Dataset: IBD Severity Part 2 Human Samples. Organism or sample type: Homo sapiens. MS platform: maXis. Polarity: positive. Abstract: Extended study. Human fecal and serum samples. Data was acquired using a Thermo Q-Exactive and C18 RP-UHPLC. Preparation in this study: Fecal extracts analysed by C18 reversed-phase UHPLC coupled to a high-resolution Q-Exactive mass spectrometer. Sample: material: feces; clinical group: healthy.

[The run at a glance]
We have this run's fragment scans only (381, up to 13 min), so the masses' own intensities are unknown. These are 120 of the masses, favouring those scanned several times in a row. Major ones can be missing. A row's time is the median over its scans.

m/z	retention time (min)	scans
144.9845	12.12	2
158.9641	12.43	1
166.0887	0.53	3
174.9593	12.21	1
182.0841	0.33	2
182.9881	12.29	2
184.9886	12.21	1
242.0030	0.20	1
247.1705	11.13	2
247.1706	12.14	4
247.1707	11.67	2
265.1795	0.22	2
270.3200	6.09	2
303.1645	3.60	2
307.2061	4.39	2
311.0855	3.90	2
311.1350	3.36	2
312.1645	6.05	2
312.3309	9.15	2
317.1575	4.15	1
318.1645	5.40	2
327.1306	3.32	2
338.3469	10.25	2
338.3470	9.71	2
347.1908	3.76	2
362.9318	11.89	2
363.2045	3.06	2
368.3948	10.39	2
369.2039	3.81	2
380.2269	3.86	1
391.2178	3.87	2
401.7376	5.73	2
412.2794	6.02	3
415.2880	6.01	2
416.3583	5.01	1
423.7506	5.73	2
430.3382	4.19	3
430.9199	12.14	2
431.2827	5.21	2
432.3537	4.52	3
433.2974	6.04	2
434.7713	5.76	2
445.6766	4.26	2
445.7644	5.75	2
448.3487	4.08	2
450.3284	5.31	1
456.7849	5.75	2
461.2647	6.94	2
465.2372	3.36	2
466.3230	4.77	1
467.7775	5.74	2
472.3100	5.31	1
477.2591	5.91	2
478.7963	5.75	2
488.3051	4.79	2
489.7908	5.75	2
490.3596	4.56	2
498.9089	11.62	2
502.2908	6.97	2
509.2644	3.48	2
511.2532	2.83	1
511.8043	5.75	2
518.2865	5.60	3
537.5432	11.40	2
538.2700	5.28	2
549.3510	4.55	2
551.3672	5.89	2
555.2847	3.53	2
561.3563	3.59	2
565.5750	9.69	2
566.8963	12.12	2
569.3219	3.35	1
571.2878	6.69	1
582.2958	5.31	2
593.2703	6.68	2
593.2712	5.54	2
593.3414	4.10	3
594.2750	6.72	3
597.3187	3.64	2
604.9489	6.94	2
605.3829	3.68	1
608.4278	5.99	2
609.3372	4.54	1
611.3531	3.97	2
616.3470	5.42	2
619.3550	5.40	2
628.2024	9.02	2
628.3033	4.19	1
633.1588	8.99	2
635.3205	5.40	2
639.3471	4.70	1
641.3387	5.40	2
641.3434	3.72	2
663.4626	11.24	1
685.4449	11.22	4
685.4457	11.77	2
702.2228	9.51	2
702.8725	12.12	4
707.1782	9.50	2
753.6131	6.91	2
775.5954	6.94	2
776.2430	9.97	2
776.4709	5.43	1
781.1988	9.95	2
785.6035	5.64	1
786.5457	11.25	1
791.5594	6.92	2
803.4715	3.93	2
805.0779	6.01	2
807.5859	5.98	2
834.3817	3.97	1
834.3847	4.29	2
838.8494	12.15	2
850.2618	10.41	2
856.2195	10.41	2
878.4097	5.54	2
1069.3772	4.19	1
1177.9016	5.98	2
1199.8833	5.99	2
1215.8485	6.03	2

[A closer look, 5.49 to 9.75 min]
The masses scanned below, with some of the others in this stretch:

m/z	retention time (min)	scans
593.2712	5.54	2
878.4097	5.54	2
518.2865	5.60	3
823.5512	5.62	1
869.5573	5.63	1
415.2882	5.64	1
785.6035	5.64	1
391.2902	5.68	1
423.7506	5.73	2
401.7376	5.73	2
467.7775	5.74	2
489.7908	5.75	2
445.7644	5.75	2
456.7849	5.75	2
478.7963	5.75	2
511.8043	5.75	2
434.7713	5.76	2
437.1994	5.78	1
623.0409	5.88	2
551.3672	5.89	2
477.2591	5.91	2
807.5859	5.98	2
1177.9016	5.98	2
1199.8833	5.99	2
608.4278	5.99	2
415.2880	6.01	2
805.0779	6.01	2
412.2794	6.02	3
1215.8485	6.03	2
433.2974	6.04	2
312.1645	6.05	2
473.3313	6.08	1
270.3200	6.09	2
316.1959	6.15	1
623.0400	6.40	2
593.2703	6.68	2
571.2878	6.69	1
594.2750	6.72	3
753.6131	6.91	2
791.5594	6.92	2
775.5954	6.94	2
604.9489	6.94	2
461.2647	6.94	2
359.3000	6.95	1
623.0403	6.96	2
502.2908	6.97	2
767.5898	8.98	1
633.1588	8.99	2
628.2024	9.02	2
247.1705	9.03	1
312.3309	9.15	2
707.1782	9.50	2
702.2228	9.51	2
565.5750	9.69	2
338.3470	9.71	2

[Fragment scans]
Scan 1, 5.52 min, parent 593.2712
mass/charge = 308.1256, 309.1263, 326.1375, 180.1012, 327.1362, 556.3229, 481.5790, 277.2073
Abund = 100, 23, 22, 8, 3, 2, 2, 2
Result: The ion is C34H38N2NaO6+.
Assigned peaks: 180.1012 C10H14NO2+

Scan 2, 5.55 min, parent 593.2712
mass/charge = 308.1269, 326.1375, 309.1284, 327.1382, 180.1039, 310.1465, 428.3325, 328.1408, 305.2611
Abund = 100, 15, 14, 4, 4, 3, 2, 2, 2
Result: The ion is C34H38N2NaO6+. This scan alone may not settle the call.

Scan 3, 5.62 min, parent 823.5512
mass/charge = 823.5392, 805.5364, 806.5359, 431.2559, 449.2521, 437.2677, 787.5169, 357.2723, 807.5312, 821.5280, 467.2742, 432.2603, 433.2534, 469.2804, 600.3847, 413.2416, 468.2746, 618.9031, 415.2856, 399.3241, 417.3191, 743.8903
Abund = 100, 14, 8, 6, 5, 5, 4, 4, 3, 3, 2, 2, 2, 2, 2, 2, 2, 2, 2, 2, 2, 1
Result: Best ion formula, uncertain: C48H80KO8+. This ion alone may not settle the call.
Assigned peaks: 399.3241 C27H43O2+ | 415.2856 C26H39O4+ | 417.3191 C23H45O6+ | 469.2804 C25H41O8+ | 787.5169 C48H76KO6+ loss of 2 H2O | 805.5364 C48H78KO7+ loss of H2O | 823.5392 C48H80KO8+ (precursor)

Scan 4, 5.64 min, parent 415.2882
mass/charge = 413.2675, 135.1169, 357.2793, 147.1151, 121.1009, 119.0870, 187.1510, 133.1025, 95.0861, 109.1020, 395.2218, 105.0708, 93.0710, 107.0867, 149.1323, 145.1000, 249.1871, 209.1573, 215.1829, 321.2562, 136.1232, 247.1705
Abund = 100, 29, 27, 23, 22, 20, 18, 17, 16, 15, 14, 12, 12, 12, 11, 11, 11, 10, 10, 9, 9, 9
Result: Best ion formula, uncertain: C24H40NaO4+. This scan alone may not settle the call.
Assigned peaks: 93.0710 C7H9+ | 95.0861 C7H11+ | 105.0708 C8H9+ | 107.0867 C8H11+ | 109.1020 C8H13+ | 121.1009 C9H13+ | 135.1169 C10H15+ | 145.1000 C11H13+ | 149.1323 C11H17+ | 247.1705 C16H23O2+ loss of C8H17NaO2 | 357.2793 C24H37O2+

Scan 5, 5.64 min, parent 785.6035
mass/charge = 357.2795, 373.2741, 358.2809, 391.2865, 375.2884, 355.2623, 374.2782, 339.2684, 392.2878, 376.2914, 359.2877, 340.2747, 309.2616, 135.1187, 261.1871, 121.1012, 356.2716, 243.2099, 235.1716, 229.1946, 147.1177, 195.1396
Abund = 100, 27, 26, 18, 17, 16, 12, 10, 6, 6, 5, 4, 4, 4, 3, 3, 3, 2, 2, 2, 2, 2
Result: Best ion formula, uncertain: C48H81O8+. This scan alone may not settle the call.
Assigned peaks: 339.2684 C24H35O+ | 355.2623 C24H35O2+ | 357.2795 C24H37O2+ | 373.2741 C24H37O3+ | 375.2884 C24H39O3+ | 391.2865 C24H39O4+

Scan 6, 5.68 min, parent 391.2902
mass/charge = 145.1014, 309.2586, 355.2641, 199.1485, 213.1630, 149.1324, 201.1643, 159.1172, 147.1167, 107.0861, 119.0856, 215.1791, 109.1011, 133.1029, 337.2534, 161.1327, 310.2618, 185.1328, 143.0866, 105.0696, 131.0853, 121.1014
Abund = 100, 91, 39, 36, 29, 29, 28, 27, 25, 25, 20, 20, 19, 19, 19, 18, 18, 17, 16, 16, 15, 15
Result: Ion C24H39O4+, likely [M+H]+ of C24H38O4; structure open. Likely class: Steroids and steroid derivatives. This scan alone may not settle the call.
Assigned peaks: 105.0696 C8H9+ | 107.0861 C8H11+ | 109.1011 C8H13+ | 119.0856 C9H11+ | 121.1014 C9H13+ | 131.0853 C10H11+ | 143.0866 C11H11+ | 145.1014 C11H13+ | 147.1167 C11H15+ | 149.1324 C11H17+ | 159.1172 C12H15+ | 161.1327 C12H17+ | 185.1328 C14H17+ | 199.1485 C15H19+ loss of C9H20O4 | 201.1643 C15H21+ loss of C9H18O4 | 213.1630 C16H21+ loss of C8H18O4 | 215.1791 C16H23+ loss of C8H16O4 | 309.2586 C23H33+ | 337.2534 C24H33O+ loss of 3 H2O | 355.2641 C24H35O2+ loss of 2 H2O

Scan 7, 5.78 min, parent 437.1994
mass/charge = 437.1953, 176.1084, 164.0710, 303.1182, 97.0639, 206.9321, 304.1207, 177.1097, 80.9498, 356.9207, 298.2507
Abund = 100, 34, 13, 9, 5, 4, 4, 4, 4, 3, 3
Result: Best ion formula, uncertain: C24H30NaO6+. This scan alone may not settle the call.

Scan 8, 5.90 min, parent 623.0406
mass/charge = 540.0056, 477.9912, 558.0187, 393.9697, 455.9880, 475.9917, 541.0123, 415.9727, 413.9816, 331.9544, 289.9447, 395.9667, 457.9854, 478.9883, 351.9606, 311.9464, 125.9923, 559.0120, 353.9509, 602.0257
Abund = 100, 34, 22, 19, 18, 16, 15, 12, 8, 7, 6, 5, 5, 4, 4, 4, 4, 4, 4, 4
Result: Reads as inorganic or metal-containing ion. This scan alone may not settle the call.

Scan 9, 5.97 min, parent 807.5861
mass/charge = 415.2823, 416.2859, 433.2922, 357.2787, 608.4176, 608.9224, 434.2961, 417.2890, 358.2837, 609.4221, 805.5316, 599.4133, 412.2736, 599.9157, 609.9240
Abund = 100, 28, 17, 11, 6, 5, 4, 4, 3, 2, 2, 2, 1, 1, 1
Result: The ion is C48H80NaO8+. Likely class: Steroids and steroid derivatives.

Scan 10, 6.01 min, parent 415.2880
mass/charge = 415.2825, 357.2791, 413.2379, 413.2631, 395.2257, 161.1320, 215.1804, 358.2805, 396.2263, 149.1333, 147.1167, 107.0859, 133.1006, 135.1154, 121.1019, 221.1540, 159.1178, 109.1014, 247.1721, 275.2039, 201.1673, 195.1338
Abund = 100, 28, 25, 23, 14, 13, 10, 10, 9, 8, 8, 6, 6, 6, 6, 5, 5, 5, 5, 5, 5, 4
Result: [M+Na]+ of C24H40O4: ChenoDeoxyCholic acid, CC(CCC(=O)O)C1CCC2C3C(O)CC4CC(O)CCC4(C)C3CCC12C, or an isomer much like it. Likely class: Steroids and steroid derivatives.
Assigned peaks: 107.0859 C8H11+ | 109.1014 C8H13+ | 121.1019 C9H13+ | 133.1006 C10H13+ | 147.1167 C11H15+ | 149.1333 C11H17+ | 159.1178 C12H15+ | 161.1320 C12H17+ | 195.1338 C10H20NaO2+ | 215.1804 C16H23+ | 221.1540 C14H21O2+ loss of C10H19NaO2 | 357.2791 C24H37O2+ | 415.2825 C24H40NaO4+ (precursor)

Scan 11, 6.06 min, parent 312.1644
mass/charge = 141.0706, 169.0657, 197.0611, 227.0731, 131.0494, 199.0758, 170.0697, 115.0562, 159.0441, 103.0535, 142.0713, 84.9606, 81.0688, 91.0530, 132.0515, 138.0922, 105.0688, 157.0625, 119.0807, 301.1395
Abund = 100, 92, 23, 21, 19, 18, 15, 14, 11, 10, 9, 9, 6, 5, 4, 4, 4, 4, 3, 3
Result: Best ion formula, uncertain: C16H26NO3S+.
Assigned peaks: 81.0688 C6H9+ | 91.0530 C7H7+ | 103.0535 C8H7+ | 115.0562 C6H11S+ loss of C10H15NO3 | 131.0494 C9H7O+ | 138.0922 C8H12NO+ loss of C8H14O2S | 159.0441 C10H7O2+ | 197.0611 C10H13O2S+ loss of C6H13NO | 199.0758 C10H15O2S+ loss of C6H11NO | 227.0731 C11H15O3S+ loss of C5H11N

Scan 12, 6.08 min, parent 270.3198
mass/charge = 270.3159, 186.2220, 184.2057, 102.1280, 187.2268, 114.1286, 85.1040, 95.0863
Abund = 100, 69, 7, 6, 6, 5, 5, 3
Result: Best ion formula, uncertain: C18H40N+. This scan alone may not settle the call.
Assigned peaks: 102.1280 C6H16N+ loss of C12H24 | 114.1286 C7H16N+ loss of C11H24 | 184.2057 C12H26N+ loss of C6H14 | 186.2220 C12H28N+ loss of C6H12 | 270.3159 C18H40N+ (precursor)

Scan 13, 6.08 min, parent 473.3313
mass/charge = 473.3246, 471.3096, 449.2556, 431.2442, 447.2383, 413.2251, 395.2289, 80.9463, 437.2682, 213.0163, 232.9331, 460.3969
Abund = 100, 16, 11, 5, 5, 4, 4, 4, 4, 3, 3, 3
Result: Best ion formula, uncertain: C27H46NaO5+. This scan alone may not settle the call.

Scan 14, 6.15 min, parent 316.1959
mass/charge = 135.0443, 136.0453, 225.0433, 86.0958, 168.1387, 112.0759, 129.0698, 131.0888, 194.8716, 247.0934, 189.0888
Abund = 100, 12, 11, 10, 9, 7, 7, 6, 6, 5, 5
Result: Best ion formula, uncertain: C19H26NO3+. This scan alone may not settle the call.
Assigned peaks: 86.0958 C5H12N+ | 112.0759 C6H10NO+ | 129.0698 C10H9+ loss of C9H17NO3 | 135.0443 C8H7O2+ loss of C11H19NO | 168.1387 C10H18NO+ loss of C9H8O2 | 189.0888 C12H13O2+ loss of C7H13NO

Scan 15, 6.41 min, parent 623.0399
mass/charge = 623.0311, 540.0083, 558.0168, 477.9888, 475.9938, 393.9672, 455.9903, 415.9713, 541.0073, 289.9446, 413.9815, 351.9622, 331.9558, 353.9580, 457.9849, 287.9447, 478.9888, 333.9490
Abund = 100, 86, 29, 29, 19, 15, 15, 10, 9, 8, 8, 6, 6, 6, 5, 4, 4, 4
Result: Reads as inorganic or metal-containing ion. This scan alone may not settle the call.

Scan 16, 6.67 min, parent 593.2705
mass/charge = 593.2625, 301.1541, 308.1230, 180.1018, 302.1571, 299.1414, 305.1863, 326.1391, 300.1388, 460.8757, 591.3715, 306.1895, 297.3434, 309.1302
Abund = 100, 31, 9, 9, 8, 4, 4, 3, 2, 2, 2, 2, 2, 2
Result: Best ion formula, uncertain: C34H38N2NaO6+.
Structure candidates, most likely first: Piperine, O=C(C=CC=Cc1ccc2c(c1)OCO2)N1CCCCC1 as [2M+Na]+: 18% | Pipercyclobutanamide A(rel), O=C(C=CC1C(C=Cc2ccc3c(c2)OCO3)C(C(=O)N2CCCCC2)C1c1ccc2c(c1)OCO2)N1CCCCC1 as [M+Na]+: 3% | something else: 79%
Assigned peaks: 180.1018 C10H14NO2+ | 306.1895 C14H28NO6+ | 326.1391 C19H20NO4+ | 593.2625 C34H38N2NaO6+ (precursor)

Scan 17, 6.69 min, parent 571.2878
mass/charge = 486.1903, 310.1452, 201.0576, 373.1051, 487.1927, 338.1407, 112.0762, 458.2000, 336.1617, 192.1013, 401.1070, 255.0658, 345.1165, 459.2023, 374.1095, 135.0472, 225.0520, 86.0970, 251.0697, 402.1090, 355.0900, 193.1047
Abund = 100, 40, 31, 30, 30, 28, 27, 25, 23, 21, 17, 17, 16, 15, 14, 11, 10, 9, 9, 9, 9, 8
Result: [M+H]+ of C34H38N2O6; a weak lead is O=C(C1C=CC(c2ccc3c(c2)OCO3)C(C=Cc2ccc3c(c2)OCO3)C1C(=O)N1CCCCC1)N1CCCCC1 or something close to it. Likely class: Benzodioxoles.
Structure candidates for C34H38N2O6 [M+H]+, most likely first: O=C(C1C=CC(c2ccc3c(c2)OCO3)C(C=Cc2ccc3c(c2)OCO3)C1C(=O)N1CCCCC1)N1CCCCC1: 29% | O=C(C1C=CC(c2ccc3c(c2)OCO3)C(C(=O)N2CCCCC2)C1C=Cc1ccc2c(c1)OCO2)N1CCCCC1: 13% | Pipercyclobutanamide A(rel), O=C(C=CC1C(C=Cc2ccc3c(c2)OCO3)C(C(=O)N2CCCCC2)C1c1ccc2c(c1)OCO2)N1CCCCC1: 5% | O=C(C=CC1C(c2ccc3c(c2)OCO3)C=CC(C(=O)N2CCCCC2)C1c1ccc2c(c1)OCO2)N1CCCCC1: 5% | O=C(C1C(C=Cc2ccc3c(c2)OCO3)C(C=Cc2ccc3c(c2)OCO3)C1C(=O)N1CCCCC1)N1CCCCC1: 3% | something else: 45%
Assigned peaks: 86.0970 C5H12N+ | 112.0762 C6H10NO+ | 192.1013 C11H14NO2+ | 251.0697 C16H11O3+ | 255.0658 C15H11O4+ | 355.0900 C18H15N2O6+ | 373.1051 C23H17O5+ loss of C11H22N2O | 401.1070 C23H17N2O5+ loss of C11H22O | 459.2023 C31H27N2O2+ | 486.1903 C29H28NO6+ loss of C5H11N

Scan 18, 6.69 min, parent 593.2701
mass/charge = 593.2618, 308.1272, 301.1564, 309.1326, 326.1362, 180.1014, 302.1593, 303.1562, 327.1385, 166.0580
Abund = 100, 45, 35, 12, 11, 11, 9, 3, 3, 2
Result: Comes out with scan 17, and together they fit one molecule, C34H38N2O6, as [M+H]+ there and [M+Na]+ here. So this ion is probably C34H38N2NaO6+.
Assigned peaks: 180.1014 C10H14NO2+ | 593.2618 C34H38N2NaO6+ (precursor)

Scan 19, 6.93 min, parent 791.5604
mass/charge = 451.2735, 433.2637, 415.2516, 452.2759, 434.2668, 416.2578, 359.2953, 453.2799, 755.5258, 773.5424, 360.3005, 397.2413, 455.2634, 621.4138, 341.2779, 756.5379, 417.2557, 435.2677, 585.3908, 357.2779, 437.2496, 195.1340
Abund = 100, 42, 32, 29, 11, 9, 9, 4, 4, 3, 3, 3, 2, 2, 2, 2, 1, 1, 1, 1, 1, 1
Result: The ion is C48H80KO6+. This ion alone may not settle the call. Much of the strong signal is not assigned to this ion.

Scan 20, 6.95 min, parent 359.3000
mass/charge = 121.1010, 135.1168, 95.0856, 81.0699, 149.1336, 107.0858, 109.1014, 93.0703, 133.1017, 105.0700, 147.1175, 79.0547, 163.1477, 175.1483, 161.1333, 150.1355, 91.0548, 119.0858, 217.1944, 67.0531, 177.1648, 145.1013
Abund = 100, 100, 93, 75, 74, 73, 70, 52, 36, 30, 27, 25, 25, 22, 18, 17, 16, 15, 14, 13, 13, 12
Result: [M+H-H2O]+ of C24H40O3; best candidate, uncertain: Lithocholic acid, CC(CCC(=O)O)C1CCC2C3CCC4CC(O)CCC4(C)C3CCC12C. Likely class: Steroids and steroid derivatives.
Structure candidates for C24H40O3 [M+H-H2O]+, most likely first: Lithocholic acid, CC(CCC(=O)O)C1CCC2C3CCC4CC(O)CCC4(C)C3CCC12C: 59% | CC(CCC(=O)O)C1CCC2C3CCC4CCCC(O)C4(C)C3CCC12C: 4% | 7alpha-Hydroxy-5beta-cholan-24-oic Acid, CC(CCC(=O)O)C1CCC2C3C(O)CC4CCCCC4(C)C3CCC12C: 3% | something else: 34%
Assigned peaks: 67.0531 C5H7+ | 79.0547 C6H7+ | 81.0699 C6H9+ | 91.0548 C7H7+ | 93.0703 C7H9+ | 95.0856 C7H11+ | 105.0700 C8H9+ | 107.0858 C8H11+ | 109.1014 C8H13+ | 119.0858 C9H11+ | 121.1010 C9H13+ | 133.1017 C10H13+ | 135.1168 C10H15+ | 145.1013 C11H13+ | 147.1175 C11H15+ | 161.1333 C12H17+ loss of C12H22O2 | 163.1477 C12H19+ loss of C12H20O2 | 175.1483 C13H19+ loss of C11H20O2 | 177.1648 C13H21+ loss of C11H18O2 | 217.1944 C16H25+ loss of C8H14O2

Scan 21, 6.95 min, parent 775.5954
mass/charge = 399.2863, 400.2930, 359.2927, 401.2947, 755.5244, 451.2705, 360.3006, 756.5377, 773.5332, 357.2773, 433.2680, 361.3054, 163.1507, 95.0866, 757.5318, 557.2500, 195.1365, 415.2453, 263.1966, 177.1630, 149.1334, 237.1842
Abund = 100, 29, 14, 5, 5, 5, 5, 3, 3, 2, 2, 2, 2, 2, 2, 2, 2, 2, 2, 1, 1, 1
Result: Elutes with scan 20, and the two masses fit one molecule, C24H40O3, as [M+H-H2O]+ there and [2M+Na]+ here. That would make the ion C48H80NaO6+.

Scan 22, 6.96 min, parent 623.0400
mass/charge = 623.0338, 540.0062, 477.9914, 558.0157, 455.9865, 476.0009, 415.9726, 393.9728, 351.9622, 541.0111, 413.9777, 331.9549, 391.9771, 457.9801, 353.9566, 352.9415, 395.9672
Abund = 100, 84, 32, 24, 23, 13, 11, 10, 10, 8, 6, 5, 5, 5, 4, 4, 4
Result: Reads as inorganic or metal-containing ion. This scan alone may not settle the call.

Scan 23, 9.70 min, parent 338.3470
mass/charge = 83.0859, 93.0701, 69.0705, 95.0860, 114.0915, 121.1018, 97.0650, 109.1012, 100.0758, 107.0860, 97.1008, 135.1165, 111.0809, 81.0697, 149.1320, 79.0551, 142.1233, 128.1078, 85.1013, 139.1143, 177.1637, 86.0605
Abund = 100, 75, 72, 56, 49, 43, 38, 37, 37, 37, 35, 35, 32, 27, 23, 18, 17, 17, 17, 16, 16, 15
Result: Ion C22H44NO+, likely [M+H]+ of C22H43NO; structure open.
Assigned peaks: 69.0705 C5H9+ | 79.0551 C6H7+ | 81.0697 C6H9+ | 83.0859 C6H11+ | 85.1013 C6H13+ | 86.0605 C4H8NO+ | 93.0701 C7H9+ | 95.0860 C7H11+ | 97.0650 C6H9O+ | 97.1008 C7H13+ | 100.0758 C5H10NO+ | 107.0860 C8H11+ | 109.1012 C8H13+ | 111.0809 C7H11O+ | 114.0915 C6H12NO+ | 121.1018 C9H13+ | 128.1078 C7H14NO+ | 135.1165 C10H15+ | 142.1233 C8H16NO+ loss of C14H28 | 149.1320 C11H17+ | 177.1637 C13H21+

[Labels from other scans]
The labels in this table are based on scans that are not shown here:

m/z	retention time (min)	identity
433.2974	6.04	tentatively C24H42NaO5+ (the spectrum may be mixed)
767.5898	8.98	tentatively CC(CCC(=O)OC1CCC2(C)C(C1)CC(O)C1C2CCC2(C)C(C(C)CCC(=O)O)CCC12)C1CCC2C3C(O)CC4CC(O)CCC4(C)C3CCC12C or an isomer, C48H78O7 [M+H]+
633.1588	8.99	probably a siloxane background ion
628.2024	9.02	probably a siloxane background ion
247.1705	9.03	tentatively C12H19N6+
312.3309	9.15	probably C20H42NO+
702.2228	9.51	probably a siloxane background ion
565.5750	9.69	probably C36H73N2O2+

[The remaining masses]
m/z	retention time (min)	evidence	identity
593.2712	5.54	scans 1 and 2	C34H38N2NaO6+
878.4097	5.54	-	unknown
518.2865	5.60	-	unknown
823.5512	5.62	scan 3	tentatively C48H80KO8+
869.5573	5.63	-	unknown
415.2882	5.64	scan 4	tentatively C24H40NaO4+
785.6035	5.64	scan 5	tentatively C48H81O8+
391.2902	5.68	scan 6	probably C24H38O4 [M+H]+
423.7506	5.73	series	probably a PEG-type polymer or detergent, in a series 44.026 Da apart in neutral mass
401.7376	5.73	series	probably a PEG-type polymer or detergent, in a series 44.026 Da apart in neutral mass
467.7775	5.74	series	probably a PEG-type polymer or detergent, in a series 44.026 Da apart in neutral mass
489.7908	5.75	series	probably a PEG-type polymer or detergent, in a series 44.026 Da apart in neutral mass
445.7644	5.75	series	probably a PEG-type polymer or detergent, in a series 44.026 Da apart in neutral mass
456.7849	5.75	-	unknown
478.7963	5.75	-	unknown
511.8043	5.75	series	probably a PEG-type polymer or detergent, in a series 44.026 Da apart in neutral mass
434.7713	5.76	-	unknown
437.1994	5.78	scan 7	tentatively C24H30NaO6+
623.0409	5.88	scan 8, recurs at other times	probably an inorganic or metal-containing ion (perhaps background, or a peak's tail)
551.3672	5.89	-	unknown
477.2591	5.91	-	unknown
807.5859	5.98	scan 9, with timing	probably [2M+Na]+ of the molecule that gives 415.2880 (ChenoDeoxyCholic acid or an isomer)
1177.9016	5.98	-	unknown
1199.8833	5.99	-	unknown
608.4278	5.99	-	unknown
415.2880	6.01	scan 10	ChenoDeoxyCholic acid or an isomer, C24H40O4 [M+Na]+
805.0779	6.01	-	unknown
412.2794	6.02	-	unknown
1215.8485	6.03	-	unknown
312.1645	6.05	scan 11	tentatively C16H26NO3S+
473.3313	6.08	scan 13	tentatively C27H46NaO5+
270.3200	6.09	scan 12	tentatively C18H40N+
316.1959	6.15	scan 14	tentatively C19H26NO3+
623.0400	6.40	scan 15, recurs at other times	probably an inorganic or metal-containing ion (perhaps background, or a peak's tail)
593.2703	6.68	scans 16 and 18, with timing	probably [M+Na]+ of the molecule that gives 571.2878 (C34H38N2O6)
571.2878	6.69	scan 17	tentatively O=C(C1C=CC(c2ccc3c(c2)OCO3)C(C=Cc2ccc3c(c2)OCO3)C1C(=O)N1CCCCC1)N1CCCCC1 or an isomer, C34H38N2O6 [M+H]+
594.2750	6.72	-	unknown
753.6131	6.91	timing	probably [2M+H]+ of the molecule that gives 359.3000 (tentatively Lithocholic acid)
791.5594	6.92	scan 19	probably C48H80KO6+ (the spectrum may be mixed)
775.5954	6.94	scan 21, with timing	probably [2M+Na]+ of the molecule that gives 359.3000 (tentatively Lithocholic acid)
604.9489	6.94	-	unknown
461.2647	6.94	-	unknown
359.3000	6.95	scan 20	tentatively Lithocholic acid, C24H40O3 [M+H-H2O]+
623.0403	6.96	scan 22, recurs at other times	probably an inorganic or metal-containing ion (perhaps background, or a peak's tail)
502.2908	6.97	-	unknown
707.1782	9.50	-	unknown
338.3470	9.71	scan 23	probably C22H43NO [M+H]+

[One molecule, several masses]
- At 6.01 min, 2 masses probably come from one molecule, ChenoDeoxyCholic acid or an isomer (C24H40O4): 415.2880 [M+Na]+ and 807.5859 [2M+Na]+.
- At 6.69 min, 2 masses probably come from one molecule, tentatively O=C(C1C=CC(c2ccc3c(c2)OCO3)C(C=Cc2ccc3c(c2)OCO3)C1C(=O)N1CCCCC1)N1CCCCC1 or an isomer (C34H38N2O6): 571.2878 [M+H]+ and 593.2703 [M+Na]+.
- At 6.95 min, 3 masses probably come from one molecule, tentatively Lithocholic acid (C24H40O3): 359.3000 [M+H-H2O]+, 753.6131 [2M+H]+ and 775.5954 [2M+Na]+.